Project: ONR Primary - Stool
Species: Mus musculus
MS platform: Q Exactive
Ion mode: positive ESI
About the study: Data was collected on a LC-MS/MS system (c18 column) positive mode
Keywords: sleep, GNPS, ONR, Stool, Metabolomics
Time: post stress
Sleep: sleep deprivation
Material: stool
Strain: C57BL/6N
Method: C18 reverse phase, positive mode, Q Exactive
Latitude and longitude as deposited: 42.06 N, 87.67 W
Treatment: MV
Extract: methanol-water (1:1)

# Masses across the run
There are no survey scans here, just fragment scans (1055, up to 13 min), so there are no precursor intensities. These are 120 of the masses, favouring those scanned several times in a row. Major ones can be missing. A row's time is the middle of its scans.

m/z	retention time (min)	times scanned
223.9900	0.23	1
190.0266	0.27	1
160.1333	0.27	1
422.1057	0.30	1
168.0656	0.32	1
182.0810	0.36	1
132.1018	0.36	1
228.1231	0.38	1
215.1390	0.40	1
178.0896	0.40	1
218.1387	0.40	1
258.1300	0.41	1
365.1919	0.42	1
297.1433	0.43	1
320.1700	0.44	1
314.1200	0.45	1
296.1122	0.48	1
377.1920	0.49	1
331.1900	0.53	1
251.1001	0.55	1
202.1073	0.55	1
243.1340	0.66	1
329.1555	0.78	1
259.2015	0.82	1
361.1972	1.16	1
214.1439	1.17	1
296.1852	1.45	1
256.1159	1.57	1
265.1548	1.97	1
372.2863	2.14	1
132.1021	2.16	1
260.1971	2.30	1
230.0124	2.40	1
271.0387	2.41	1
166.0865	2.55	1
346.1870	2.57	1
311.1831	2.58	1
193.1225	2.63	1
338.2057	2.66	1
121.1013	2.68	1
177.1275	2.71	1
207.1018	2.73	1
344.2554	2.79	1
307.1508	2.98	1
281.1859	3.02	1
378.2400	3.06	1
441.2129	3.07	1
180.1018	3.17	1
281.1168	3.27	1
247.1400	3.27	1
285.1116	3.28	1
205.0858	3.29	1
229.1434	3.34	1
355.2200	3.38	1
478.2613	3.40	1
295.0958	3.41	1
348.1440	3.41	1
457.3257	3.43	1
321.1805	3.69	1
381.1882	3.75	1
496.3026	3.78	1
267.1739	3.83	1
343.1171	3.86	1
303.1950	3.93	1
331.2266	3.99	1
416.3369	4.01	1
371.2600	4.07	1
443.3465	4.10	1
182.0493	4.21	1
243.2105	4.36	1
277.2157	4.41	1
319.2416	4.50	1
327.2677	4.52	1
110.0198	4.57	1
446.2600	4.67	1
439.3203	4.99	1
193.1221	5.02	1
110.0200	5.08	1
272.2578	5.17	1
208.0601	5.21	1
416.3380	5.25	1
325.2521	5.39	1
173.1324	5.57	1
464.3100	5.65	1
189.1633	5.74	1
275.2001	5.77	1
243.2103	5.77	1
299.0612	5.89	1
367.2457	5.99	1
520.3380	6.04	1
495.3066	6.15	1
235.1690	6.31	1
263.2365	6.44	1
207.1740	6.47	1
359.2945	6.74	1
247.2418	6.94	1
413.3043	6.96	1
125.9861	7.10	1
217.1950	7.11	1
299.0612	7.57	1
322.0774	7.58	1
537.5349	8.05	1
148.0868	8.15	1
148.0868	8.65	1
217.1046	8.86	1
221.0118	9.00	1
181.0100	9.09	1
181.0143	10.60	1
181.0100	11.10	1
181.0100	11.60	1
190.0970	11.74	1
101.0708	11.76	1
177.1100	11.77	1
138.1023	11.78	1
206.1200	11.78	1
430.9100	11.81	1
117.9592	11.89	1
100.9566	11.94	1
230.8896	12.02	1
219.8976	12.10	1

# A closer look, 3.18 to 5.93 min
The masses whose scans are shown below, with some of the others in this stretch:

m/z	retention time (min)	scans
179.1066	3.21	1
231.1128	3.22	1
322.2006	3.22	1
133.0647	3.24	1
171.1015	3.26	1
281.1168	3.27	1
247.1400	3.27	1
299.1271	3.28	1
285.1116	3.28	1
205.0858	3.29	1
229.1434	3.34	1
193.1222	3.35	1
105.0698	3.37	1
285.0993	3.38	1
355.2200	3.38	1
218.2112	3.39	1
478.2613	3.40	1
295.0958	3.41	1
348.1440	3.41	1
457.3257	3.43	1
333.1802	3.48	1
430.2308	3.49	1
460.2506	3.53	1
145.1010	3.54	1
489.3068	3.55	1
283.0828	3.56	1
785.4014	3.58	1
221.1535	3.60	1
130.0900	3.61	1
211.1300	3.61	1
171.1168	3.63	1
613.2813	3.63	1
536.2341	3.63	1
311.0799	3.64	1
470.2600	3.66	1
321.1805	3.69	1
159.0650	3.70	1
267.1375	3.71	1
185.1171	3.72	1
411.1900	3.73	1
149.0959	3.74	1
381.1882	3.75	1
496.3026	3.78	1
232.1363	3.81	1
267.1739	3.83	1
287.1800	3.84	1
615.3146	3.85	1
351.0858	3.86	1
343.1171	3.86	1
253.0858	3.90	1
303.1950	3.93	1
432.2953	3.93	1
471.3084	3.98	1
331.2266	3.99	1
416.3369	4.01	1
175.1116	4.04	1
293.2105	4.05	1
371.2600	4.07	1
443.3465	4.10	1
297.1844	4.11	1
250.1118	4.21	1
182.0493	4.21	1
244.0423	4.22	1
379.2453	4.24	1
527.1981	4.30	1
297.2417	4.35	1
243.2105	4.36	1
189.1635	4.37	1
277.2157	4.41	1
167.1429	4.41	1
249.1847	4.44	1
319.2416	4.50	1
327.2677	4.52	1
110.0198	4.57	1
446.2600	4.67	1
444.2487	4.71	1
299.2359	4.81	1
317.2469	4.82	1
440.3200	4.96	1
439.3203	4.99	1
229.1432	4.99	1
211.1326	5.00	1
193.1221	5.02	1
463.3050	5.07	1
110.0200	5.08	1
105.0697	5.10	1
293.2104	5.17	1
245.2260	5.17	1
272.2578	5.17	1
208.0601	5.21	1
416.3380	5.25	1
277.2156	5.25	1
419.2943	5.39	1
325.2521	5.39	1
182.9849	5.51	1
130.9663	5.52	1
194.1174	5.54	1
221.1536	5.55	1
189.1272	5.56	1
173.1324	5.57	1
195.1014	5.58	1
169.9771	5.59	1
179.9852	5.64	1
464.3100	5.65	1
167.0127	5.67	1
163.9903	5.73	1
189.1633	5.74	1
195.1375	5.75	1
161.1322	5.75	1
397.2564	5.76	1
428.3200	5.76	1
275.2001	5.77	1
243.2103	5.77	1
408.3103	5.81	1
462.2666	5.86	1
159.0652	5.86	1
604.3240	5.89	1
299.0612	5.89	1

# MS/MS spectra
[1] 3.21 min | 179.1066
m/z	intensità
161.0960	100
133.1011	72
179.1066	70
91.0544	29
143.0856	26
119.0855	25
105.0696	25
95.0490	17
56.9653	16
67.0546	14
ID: C11H15O2+; most likely C11H14O2 as [M+H]+. No structure assigned. Estimated probability 0.71.
Assigned peaks:
67.0546 C5H7+
91.0544 C7H7+ loss of C4H8O2
95.0490 C6H7O+ loss of C5H8O
105.0696 C8H9+ loss of C3H6O2
119.0855 C9H11+ loss of C2H4O2
133.1011 C10H13+ loss of CH2O2
143.0856 C11H11+ loss of 2 H2O
161.0960 C11H13O+ loss of H2O
179.1066 C11H15O2+ precursor

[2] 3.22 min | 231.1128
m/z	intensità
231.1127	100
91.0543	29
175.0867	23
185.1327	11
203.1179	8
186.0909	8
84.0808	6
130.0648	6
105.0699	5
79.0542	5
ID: Ion formula C13H15N2O2+; adduct and structure open. Estimated probability 0.99.
Chance of each structure:
O=C1NC2CCC(=O)N2C1Cc1ccccc1 as [M+H]+ 0.06
3-benzyl-6-(2-hydroxyethyl)piperazine-2,5-dione, O=C1NC(Cc2ccccc2)C(=O)NC1CCO as [M+H-H2O]+ 0.04
other 0.90
Assigned peaks:
79.0542 C6H7+
84.0808 C5H10N+
91.0543 C7H7+
105.0699 C8H9+
130.0648 C9H8N+
175.0867 C10H11N2O+ loss of C3H4O
186.0909 C12H12NO+ loss of CH3NO
203.1179 C12H15N2O+ loss of CO
231.1127 C13H15N2O2+ precursor

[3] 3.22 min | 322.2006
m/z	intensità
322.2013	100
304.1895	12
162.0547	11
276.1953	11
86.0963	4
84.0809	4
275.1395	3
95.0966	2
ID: Ion formula C18H28NO4+; adduct and structure open. Estimated probability 0.98.
Chance of each structure for C18H27NO4 [M+H]+:
Croomine, CC1CC(C2CCC3N2CCCCC32CC(C)C(=O)O2)OC1=O 0.11
C=C1CC(O)C2C(OC(=O)C2N(CC)CC)C2C(C)C(=O)CC12 0.05
other 0.84
Assigned peaks:
84.0809 C5H10N+
86.0963 C5H12N+
162.0547 C9H8NO2+
276.1953 C17H26NO2+ loss of CH2O2
304.1895 C18H26NO3+ loss of H2O
322.2013 C18H28NO4+ precursor

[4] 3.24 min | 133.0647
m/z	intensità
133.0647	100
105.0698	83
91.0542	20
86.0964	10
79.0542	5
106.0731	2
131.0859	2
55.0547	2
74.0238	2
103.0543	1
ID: [M+H]+, C9H8O, c1cccc(C=CC=O)c1, cinnamaldehyde [level 2].
Assigned peaks:
79.0542 C6H7+ (*c1ccccc1)
91.0542 C7H7+ benzyl/tropylium
103.0543 C8H7+ loss of CH2O
105.0698 C8H9+ loss of CO
133.0647 C9H9O+ precursor

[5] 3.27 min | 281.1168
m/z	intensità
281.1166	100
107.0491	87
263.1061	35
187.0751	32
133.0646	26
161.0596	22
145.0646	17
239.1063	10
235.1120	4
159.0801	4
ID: Ion formula C18H17O3+; adduct and structure open. Estimated probability 1.00.
Assigned peaks:
107.0491 C7H7O+
133.0646 C9H9O+
145.0646 C10H9O+
159.0801 C11H11O+
161.0596 C10H9O2+
187.0751 C12H11O2+ loss of C6H6O
235.1120 C17H15O+ loss of CH2O2
239.1063 C16H15O2+ loss of C2H2O
263.1061 C18H15O2+ loss of H2O
281.1166 C18H17O3+ precursor

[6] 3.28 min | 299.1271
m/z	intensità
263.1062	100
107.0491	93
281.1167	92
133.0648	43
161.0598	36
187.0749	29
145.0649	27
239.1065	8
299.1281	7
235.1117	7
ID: C18H18O4, seen as [M+H]+. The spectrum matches Enterolactone, O=C1OCC(Cc2cccc(O)c2)C1Cc1cccc(O)c1 (MSI level 2).
Assigned peaks:
107.0491 C7H7O+ (*Cc1cccc(O)c1)
133.0648 C9H9O+
145.0649 C10H9O+
161.0598 C10H9O2+
187.0749 C12H11O2+
235.1117 C17H15O+ loss of CH2O2 + H2O
239.1065 C16H15O2+ loss of C2H4O2
263.1062 C18H15O2+ loss of 2 H2O
281.1167 C18H17O3+ loss of H2O
299.1281 C18H19O4+ precursor

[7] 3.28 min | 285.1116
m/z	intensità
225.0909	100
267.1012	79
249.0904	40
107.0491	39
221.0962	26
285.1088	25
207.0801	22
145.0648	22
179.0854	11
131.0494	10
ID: C17H17O4+; most likely C17H16O4 as [M+H]+. No structure assigned. Estimated probability 0.95.
Assigned peaks:
107.0491 C7H7O+
131.0494 C9H7O+
145.0648 C10H9O+
179.0854 C14H11+
207.0801 C15H11O+ loss of C2H6O3
221.0962 C16H13O+ loss of CH2O2 + H2O
225.0909 C15H13O2+ loss of C2H4O2
249.0904 C17H13O2+ loss of 2 H2O
267.1012 C17H15O3+ loss of H2O
285.1088 C17H17O4+ precursor

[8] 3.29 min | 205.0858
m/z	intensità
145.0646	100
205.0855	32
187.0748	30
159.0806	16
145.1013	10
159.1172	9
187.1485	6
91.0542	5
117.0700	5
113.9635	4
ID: Ion formula C12H13O3+; adduct and structure open. Estimated probability 1.00.
Assigned peaks:
91.0542 C7H7+
117.0700 C9H9+ loss of C3H4O3
145.0646 C10H9O+ loss of C2H4O2
159.0806 C11H11O+ loss of CH2O2
187.0748 C12H11O2+ loss of H2O
205.0855 C12H13O3+ precursor

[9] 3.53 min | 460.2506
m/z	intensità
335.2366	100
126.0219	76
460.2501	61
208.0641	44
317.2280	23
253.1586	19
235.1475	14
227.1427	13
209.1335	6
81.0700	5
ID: Tentative composition C26H38NO4S+. Estimated probability 0.52.
Chance of each structure for C26H41NO6S [M+H-2H2O]+:
CC(CCC(=O)NCCS(=O)(=O)O)C1CCC2C3C(=O)CC4CC(O)CCC4(C)C3C=CC12C (in silico) 0.12
other 0.88
Assigned peaks:
81.0700 C6H9+
126.0219 C2H8NO3S+
208.0641 C7H14NO4S+
209.1335 C16H17+
227.1427 C16H19O+
235.1475 C18H19+
253.1586 C18H21O+
317.2280 C21H33S+
335.2366 C24H31O+
460.2501 C26H38NO4S+ precursor

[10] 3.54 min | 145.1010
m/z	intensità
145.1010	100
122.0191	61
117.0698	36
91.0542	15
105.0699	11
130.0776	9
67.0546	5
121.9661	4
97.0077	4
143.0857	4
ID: Ion formula C11H13+; adduct and structure open. Estimated probability 1.00.
Chance of each structure for C11H14O [M+H-H2O]+:
4-methyl-1,2,3,4-tetrahydronaphthalen-1-ol, CC1CCC(O)c2ccccc21 0.04
1-methyl-3,4-dihydro-2H-naphthalen-1-ol, CC1(O)CCCc2ccccc21 0.04
2,2-dimethyl-1,3-dihydroinden-1-ol, CC1(C)Cc2ccccc2C1O 0.03
other 0.89
Assigned peaks:
67.0546 C5H7+ loss of C6H6
91.0542 C7H7+ loss of C4H6
105.0699 C8H9+ loss of C3H4
117.0698 C9H9+ loss of C2H4
130.0776 C10H10+•
145.1010 C11H13+ precursor

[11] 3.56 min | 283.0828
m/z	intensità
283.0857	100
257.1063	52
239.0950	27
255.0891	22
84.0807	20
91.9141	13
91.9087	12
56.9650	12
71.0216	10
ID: Precursor loses CO to 255.0891. Fragments with one fitting formula: 84.0807 C5H10N+. Often a marker: 84.0807 (lysine or pipecolate immonium); isomers are possible. No confident formula. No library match.

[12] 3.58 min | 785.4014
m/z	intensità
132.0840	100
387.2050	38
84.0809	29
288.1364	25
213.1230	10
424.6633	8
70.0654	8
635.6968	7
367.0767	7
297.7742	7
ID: C38H57N8O8S+; most likely C38H56N8O8S as [M+H]+. No structure assigned. Estimated probability 0.75.
Chance of each structure for C38H56N8O8S [M+H]+:
CSCCC(C(=O)NC(CCC(N)=O)C(=O)NC(C(=O)NC(Cc1c[nH]c2ccccc12)C(=O)N1CCCC1C(=O)N1CCCC1C(=O)O)C(C)C)N(C)C (in silico) 0.10
other 0.90
Assigned peaks:
70.0654 C4H8N+
84.0809 C5H10N+
132.0840 C6H14NS+

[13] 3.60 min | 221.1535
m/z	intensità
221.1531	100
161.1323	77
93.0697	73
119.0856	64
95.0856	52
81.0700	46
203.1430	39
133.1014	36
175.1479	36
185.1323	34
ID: Precursor loses H2O to 203.1430, 2 H2O to 185.1323, CH2O2 to 175.1479, C2H4O2 to 161.1323. Fragments with one fitting formula: 161.1323 C12H17+, 133.1014 C10H13+, 119.0856 C9H11+, 95.0856 C7H11+, 93.0697 C7H9+, 81.0700 C6H9+. No confident formula. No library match.

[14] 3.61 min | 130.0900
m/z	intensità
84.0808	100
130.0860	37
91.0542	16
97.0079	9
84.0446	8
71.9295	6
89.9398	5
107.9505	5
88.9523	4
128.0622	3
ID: No confident formula. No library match.

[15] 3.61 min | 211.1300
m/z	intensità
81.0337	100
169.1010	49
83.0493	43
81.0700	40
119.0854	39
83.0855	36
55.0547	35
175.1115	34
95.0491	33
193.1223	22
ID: Tentative composition C10H20NaO3+. The call may need more than this one scan. Estimated probability 0.74.
Assigned peaks:
55.0547 C4H7+
81.0337 C5H5O+
81.0700 C6H9+
83.0493 C5H7O+
83.0855 C6H11+
95.0491 C6H7O+
119.0854 C9H11+

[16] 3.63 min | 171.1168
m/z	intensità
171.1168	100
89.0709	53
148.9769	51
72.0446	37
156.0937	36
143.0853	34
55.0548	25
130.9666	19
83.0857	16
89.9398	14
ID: Tentative composition C13H15+. Possibly formed in the source.

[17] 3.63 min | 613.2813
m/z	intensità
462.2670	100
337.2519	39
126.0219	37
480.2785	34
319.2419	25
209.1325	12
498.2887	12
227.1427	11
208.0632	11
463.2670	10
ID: Ion formula C26H49N2O10S2+; adduct and structure open. Estimated probability 0.99. Likely class: Steroids and steroid derivatives.
Assigned peaks:
126.0219 C2H8NO3S+
208.0632 C7H14NO4S+
227.1427 C16H19O+

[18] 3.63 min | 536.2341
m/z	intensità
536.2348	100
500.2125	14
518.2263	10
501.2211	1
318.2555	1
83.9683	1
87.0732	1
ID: Tentative composition C24H34N5O9+. Estimated probability 0.66.
Chance of each structure for C24H33N5O9 [M+H]+:
Cc1cc2nc3c(=O)n(CCCCCCC(=O)O)c(=O)[nH]c3nc2cc1NCC(O)C(O)C(O)C(O)CO 0.06
Cc1cc2nc3c(=O)[nH]c(=O)nc-3n(CCCCCCC(=O)O)c2cc1NCC(O)C(O)C(O)C(O)CO 0.05
other 0.89
Assigned peaks:
500.2125 C24H30N5O7+ loss of 2 H2O
518.2263 C24H32N5O8+ loss of H2O
536.2348 C24H34N5O9+ precursor

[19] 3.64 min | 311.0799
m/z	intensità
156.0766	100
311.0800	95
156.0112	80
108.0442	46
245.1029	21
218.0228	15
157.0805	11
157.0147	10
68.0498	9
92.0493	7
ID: [M+H]+ of C12H14N4O4S, probably Sulfadimethoxine, COc1cc(NS(=O)(=O)c2ccc(N)cc2)nc(OC)n1. Estimated probability 0.79. Likely class: Benzene and substituted derivatives.
Chance of each structure for C12H14N4O4S [M+H]+:
Sulfadimethoxine, COc1cc(NS(=O)(=O)c2ccc(N)cc2)nc(OC)n1 0.79
sulphamoprine, COc1cc(OC)nc(NS(=O)(=O)c2ccc(N)cc2)n1 0.09
Sulfadoxine, COc1ncnc(NS(=O)(=O)c2ccc(N)cc2)c1OC 0.05
other 0.07
Assigned peaks:
68.0498 C4H6N+
92.0493 C6H6N+ (*c1ccc(N)cc1)
108.0442 C6H6NO+
156.0112 C6H6NO2S+ (*S(=O)(=O)c1ccc(N)cc1)
156.0766 C6H10N3O2+ (*Nc1cc(OC)nc(OC)n1)
218.0228 C6H8N3O4S+ (*S(=O)(=O)Nc1cc(OC)nc(OC)n1)
245.1029 C12H13N4O2+ loss of H2O2S
311.0800 C12H15N4O4S+ precursor

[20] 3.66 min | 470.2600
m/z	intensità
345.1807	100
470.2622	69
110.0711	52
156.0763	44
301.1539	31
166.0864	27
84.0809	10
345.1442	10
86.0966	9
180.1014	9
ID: Tentative composition C20H40NO11+. The call may need more than this one scan.

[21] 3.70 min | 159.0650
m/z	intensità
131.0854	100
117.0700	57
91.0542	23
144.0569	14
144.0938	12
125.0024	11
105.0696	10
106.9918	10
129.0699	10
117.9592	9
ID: Tentative composition C7H11O4+. This scan alone may not settle the call.

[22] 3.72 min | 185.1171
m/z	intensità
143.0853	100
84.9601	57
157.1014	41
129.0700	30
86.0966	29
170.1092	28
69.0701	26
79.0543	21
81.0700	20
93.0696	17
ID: Fragments with one fitting formula: 93.0696 C7H9+, 81.0700 C6H9+, 79.0543 C6H7+, 69.0701 C5H9+. No confident formula. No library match.

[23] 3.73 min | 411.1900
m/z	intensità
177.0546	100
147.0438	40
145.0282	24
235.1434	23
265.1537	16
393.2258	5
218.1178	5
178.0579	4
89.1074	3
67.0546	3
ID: [M+H]+ of C23H26N2O5, probably COc1cc(C=CC(=O)NCCCCNC(=O)C=Cc2ccc(O)cc2)ccc1O. Estimated probability 0.72. Likely class: Cinnamic acids and derivatives.
Chance of each structure for C23H26N2O5 [M+H]+:
COc1cc(C=CC(=O)NCCCCNC(=O)C=Cc2ccc(O)cc2)ccc1O 0.72
Coumaroyl feruloylputrescine, COc1cc(C=CC(=O)N(CCCCN)C(=O)C=Cc2ccc(O)cc2)ccc1O 0.04
other 0.24
Assigned peaks:
145.0282 C9H5O2+
147.0438 C9H7O2+ coumaroyl acylium
177.0546 C10H9O3+ feruloyl acylium
218.1178 C13H16NO2+ (*CCCCNC(=O)C=Cc1ccc(O)cc1)
235.1434 C13H19N2O2+ (*NCCCCNC(=O)C=Cc1ccc(O)cc1)
265.1537 C14H21N2O3+

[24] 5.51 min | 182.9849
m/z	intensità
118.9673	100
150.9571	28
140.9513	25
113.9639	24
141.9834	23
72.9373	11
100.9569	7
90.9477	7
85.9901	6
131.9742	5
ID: Reads as inorganic or metal-containing ion. Estimated probability 0.80.

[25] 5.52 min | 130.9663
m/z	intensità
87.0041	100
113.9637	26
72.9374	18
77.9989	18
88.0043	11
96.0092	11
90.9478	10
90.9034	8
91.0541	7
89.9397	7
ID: Reads as iron adduct ion (FeC2H5NO2+). This scan alone may not settle the call. Estimated probability 0.95.

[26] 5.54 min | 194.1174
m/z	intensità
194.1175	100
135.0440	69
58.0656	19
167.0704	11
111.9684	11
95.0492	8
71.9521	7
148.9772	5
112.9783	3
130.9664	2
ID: [M]+ of C11H16NO2; a weak lead is (4-carboxyphenyl)methyl-trimethylazanium, C[N+](C)(C)Cc1ccc(C(=O)O)cc1 or something close to it. Estimated probability 0.52.
Chance of each structure for C11H16NO2 [M]+:
(4-carboxyphenyl)methyl-trimethylazanium, C[N+](C)(C)Cc1ccc(C(=O)O)cc1 0.48
(3-carboxyphenyl)methyl-trimethylazanium, C[N+](C)(C)Cc1cccc(C(=O)O)c1 0.06
other 0.46
Assigned peaks:
58.0656 C3H8N+
95.0492 C6H7O+ loss of C5H9NO
135.0440 C8H7O2+ loss of C3H9N
194.1175 C11H16NO2+ precursor

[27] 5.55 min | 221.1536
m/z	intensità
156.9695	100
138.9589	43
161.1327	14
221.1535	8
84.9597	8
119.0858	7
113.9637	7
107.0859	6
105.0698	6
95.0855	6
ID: Tentative composition C14H21O2+. Much of the strong signal is not assigned to this ion.

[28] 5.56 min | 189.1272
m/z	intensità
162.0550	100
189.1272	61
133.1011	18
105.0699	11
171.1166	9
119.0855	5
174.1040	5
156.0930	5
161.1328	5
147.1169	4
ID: Ion formula C13H17O+; adduct and structure open.

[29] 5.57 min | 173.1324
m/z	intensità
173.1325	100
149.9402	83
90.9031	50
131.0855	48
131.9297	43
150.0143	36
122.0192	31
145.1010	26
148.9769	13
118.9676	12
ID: Tentative composition C13H17+. Much of the strong signal is not assigned to this ion.

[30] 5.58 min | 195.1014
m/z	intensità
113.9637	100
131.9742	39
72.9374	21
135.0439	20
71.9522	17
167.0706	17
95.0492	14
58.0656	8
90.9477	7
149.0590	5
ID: C11H15O3+; most likely C11H14O3 as [M+H]+. No structure assigned. Much of the strong signal is not assigned to this ion.

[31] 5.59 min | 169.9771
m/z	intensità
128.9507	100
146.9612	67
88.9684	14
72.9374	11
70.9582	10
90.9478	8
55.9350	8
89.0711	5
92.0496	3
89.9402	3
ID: Reads as inorganic or metal-containing ion. Estimated probability 0.80.

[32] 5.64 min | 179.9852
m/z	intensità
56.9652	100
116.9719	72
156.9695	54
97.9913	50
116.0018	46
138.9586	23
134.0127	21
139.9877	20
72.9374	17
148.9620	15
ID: Reads as inorganic or metal-containing ion. Estimated probability 0.80.

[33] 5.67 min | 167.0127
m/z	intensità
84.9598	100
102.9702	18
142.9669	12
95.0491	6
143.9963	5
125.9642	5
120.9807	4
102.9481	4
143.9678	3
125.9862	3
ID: Reads as inorganic or metal-containing ion. Estimated probability 0.80.

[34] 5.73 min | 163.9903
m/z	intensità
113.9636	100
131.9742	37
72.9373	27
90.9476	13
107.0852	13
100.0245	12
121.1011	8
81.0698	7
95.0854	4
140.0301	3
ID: Reads as inorganic or metal-containing ion. Estimated probability 0.80.

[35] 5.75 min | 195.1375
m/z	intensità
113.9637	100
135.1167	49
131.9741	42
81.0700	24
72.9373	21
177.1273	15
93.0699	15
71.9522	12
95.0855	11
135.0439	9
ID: C12H19O2+; most likely C12H18O2 as [M+H]+. No structure assigned. Much of the strong signal is not assigned to this ion.

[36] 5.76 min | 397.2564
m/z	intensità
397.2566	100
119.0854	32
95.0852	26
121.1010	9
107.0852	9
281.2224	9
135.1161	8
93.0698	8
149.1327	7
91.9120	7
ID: Tentative composition C22H37O6+. This scan alone may not settle the call. Estimated probability 0.65.
Assigned peaks:
93.0698 C7H9+
95.0852 C7H11+
107.0852 C8H11+
119.0854 C9H11+
121.1010 C9H13+
135.1161 C10H15+
149.1327 C11H17+
397.2566 C22H37O6+ precursor

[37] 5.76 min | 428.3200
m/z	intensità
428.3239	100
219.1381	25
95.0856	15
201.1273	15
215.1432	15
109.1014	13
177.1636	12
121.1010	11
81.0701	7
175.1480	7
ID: Tentative formulas, best first: C24H46NO3S+, score 0.62. The first would be C24H45NO3S as [M+H]+. If C24H46NO3S+: fragment formulas: 219.1381 C14H19O2+, 215.1432 C15H19O+, 201.1273 C14H17O+, 177.1636 C13H21+, 175.1480 C13H19+, 121.1010 C9H13+, 109.1014 C8H13+, 95.0856 C7H11+, 81.0701 C6H9+. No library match.

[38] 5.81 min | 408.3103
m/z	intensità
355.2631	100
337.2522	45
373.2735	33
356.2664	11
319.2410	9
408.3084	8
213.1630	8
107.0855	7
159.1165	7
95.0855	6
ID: [M+NH4]+ of C24H38O4; a weak lead is 7alpha-hydroxy-3-oxo-5beta-cholan-24-oate, CC(CCC(=O)O)C1CCC2C3C(O)CC4CC(=O)CCC4(C)C3CCC12C or something close to it. Estimated probability 0.68. Likely class: Steroids and steroid derivatives.
Assigned peaks:
95.0855 C7H11+
107.0855 C8H11+
159.1165 C12H15+
213.1630 C16H21+
319.2410 C24H31+
337.2522 C24H33O+
355.2631 C24H35O2+ loss of 2 H2O + NH3
373.2735 C24H37O3+ loss of H2O + NH3
408.3084 C24H42NO4+ precursor

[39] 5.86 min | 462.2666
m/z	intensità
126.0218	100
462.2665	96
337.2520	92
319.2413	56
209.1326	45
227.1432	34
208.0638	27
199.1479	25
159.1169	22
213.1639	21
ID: Tentative composition C26H40NO4S+. Estimated probability 0.64.
Assigned peaks:
126.0218 C2H8NO3S+
159.1169 C12H15+
199.1479 C15H19+
208.0638 C7H14NO4S+
209.1326 C16H17+
213.1639 C16H21+
227.1432 C16H19O+
319.2413 C24H31+
337.2520 C24H33O+
462.2665 C26H40NO4S+ precursor

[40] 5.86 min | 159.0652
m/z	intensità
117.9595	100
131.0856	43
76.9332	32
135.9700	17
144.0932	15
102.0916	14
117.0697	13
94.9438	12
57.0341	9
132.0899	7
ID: Reads as inorganic or metal-containing ion. This scan alone may not settle the call. Estimated probability 0.78.

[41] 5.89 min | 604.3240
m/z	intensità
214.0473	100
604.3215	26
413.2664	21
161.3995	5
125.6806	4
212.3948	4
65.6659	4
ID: C34H47NNaO7+; most likely C34H47NO7 as [M+Na]+. No structure assigned. Estimated probability 0.83.
Chance of each structure for C34H47NO7 [M+Na]+:
CC(CCC(=O)O)C1CCC2C3C(O)CC4CC(OC(=O)CC5C(=O)Nc6ccccc65)CCC4(C)C3CC(O)C12C (in silico) 0.20
other 0.80
Assigned peaks:
214.0473 C10H9NNaO3+
604.3215 C34H47NNaO7+ precursor

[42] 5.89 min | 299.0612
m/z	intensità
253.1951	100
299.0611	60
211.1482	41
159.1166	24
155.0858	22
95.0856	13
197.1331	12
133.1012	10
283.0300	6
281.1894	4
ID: Reads as metal adduct ion. This scan alone may not settle the call. Estimated probability 0.73.

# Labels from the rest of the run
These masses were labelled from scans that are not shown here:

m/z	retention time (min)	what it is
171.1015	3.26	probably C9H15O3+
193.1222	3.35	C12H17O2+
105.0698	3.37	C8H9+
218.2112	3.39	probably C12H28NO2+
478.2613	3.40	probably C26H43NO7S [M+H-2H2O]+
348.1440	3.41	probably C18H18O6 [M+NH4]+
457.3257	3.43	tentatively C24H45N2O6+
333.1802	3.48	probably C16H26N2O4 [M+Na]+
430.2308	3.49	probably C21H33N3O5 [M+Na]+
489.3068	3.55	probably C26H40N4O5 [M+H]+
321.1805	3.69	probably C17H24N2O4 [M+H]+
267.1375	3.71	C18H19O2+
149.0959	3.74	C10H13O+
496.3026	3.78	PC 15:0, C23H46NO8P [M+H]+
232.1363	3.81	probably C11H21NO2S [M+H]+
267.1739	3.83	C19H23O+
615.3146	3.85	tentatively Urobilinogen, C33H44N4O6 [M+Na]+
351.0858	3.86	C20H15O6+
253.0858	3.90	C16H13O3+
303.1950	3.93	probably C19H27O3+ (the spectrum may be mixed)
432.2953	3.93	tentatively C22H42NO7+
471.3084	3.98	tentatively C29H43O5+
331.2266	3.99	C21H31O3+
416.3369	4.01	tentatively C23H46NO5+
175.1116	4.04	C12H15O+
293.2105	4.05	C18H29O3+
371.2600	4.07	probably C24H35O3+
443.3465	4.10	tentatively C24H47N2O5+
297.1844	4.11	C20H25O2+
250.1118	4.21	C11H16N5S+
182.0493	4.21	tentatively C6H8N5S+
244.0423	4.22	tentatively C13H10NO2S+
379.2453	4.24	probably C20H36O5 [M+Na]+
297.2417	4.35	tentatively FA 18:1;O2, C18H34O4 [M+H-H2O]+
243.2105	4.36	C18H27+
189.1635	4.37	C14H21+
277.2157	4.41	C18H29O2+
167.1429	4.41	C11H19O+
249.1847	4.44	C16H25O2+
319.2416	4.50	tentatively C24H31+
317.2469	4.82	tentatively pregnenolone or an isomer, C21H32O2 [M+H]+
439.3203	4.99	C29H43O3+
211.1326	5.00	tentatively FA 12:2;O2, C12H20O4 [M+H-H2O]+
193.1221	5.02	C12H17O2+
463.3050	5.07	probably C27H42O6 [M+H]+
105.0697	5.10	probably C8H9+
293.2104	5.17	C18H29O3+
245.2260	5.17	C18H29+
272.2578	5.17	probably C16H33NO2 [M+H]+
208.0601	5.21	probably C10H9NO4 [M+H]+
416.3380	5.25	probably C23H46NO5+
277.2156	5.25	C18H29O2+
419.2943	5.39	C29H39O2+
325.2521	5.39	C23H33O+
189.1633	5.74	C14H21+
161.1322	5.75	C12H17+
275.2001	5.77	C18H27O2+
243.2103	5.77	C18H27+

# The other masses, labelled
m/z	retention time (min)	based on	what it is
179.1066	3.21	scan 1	probably C11H14O2 [M+H]+
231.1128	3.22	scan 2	C13H15N2O2+
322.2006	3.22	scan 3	C18H28NO4+
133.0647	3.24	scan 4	putatively cinnamaldehyde, C9H8O [M+H]+
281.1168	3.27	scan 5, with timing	probably [M+H-H2O]+ of the molecule that gives 299.1271 (putatively Enterolactone)
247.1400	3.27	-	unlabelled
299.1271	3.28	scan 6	putatively Enterolactone, C18H18O4 [M+H]+
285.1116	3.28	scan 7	probably C17H16O4 [M+H]+
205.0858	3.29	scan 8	C12H13O3+
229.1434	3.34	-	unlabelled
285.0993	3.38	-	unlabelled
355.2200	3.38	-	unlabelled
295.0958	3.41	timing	probably [M+H-2H2O]+ of the molecule that gives 348.1440 (C18H18O6)
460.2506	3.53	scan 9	tentatively C26H38NO4S+
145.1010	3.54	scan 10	C11H13+
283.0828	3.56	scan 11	unlabelled
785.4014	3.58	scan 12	probably C38H56N8O8S [M+H]+
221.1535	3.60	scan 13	unlabelled
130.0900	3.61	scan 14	unlabelled
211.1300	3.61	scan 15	tentatively C10H20NaO3+
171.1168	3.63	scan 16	tentatively C13H15+
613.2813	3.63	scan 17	C26H49N2O10S2+
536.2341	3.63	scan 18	tentatively C24H34N5O9+
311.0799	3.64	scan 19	likely Sulfadimethoxine, C12H14N4O4S [M+H]+, often an added standard
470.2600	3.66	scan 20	tentatively C20H40NO11+
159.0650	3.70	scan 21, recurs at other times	tentatively C7H11O4+ (perhaps background, or a peak's tail)
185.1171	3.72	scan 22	unlabelled
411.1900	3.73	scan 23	likely COc1cc(C=CC(=O)NCCCCNC(=O)C=Cc2ccc(O)cc2)ccc1O, C23H26N2O5 [M+H]+
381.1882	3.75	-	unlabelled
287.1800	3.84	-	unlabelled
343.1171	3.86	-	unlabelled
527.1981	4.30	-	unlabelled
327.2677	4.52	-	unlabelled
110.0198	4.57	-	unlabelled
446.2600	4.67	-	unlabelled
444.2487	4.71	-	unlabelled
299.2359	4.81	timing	probably [M+H-H2O]+ of the molecule that gives 317.2469 (tentatively pregnenolone or an isomer)
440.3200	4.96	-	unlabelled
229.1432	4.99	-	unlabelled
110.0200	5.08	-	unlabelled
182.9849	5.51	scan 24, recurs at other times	probably an inorganic or metal-containing ion (perhaps background, or a peak's tail)
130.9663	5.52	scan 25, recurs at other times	probably an iron adduct ion (perhaps background, or a peak's tail)
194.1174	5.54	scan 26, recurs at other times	tentatively (4-carboxyphenyl)methyl-trimethylazanium or an isomer, C11H16NO2 [M]+, usually a lab contaminant (perhaps background, or a peak's tail)
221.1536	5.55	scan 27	tentatively C14H21O2+ (the spectrum may be mixed)
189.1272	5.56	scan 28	probably C13H17O+
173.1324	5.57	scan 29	tentatively C13H17+ (the spectrum may be mixed)
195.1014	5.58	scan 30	probably C11H14O3 [M+H]+ (the spectrum may be mixed)
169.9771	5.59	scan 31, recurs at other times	probably an inorganic or metal-containing ion (perhaps background, or a peak's tail)
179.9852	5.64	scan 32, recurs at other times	probably an inorganic or metal-containing ion (perhaps background, or a peak's tail)
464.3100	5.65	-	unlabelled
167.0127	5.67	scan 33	probably an inorganic or metal-containing ion
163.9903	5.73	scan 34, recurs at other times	probably an inorganic or metal-containing ion (perhaps background, or a peak's tail)
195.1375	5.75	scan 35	probably C12H18O2 [M+H]+ (the spectrum may be mixed)
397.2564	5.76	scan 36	tentatively C22H37O6+
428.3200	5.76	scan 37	unlabelled
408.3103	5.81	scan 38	tentatively 7alpha-hydroxy-3-oxo-5beta-cholan-24-oate or an isomer, C24H38O4 [M+NH4]+
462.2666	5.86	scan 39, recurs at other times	tentatively C26H40NO4S+ (perhaps background, or a peak's tail)
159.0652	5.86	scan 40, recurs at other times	probably an inorganic or metal-containing ion (perhaps background, or a peak's tail)
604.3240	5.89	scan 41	probably C34H47NO7 [M+Na]+
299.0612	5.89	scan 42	probably a metal adduct ion

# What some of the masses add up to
- At 3.28 min, 2 masses probably come from one molecule, putatively Enterolactone (C18H18O4): 299.1271 [M+H]+ and 281.1168 [M+H-H2O]+.
- At 3.41 min, 2 masses probably come from one molecule, C18H18O6: 348.1440 [M+NH4]+ and 295.0958 [M+H-2H2O]+.
- At 4.82 min, 2 masses probably come from one molecule, tentatively pregnenolone or an isomer (C21H32O2): 317.2469 [M+H]+ and 299.2359 [M+H-H2O]+.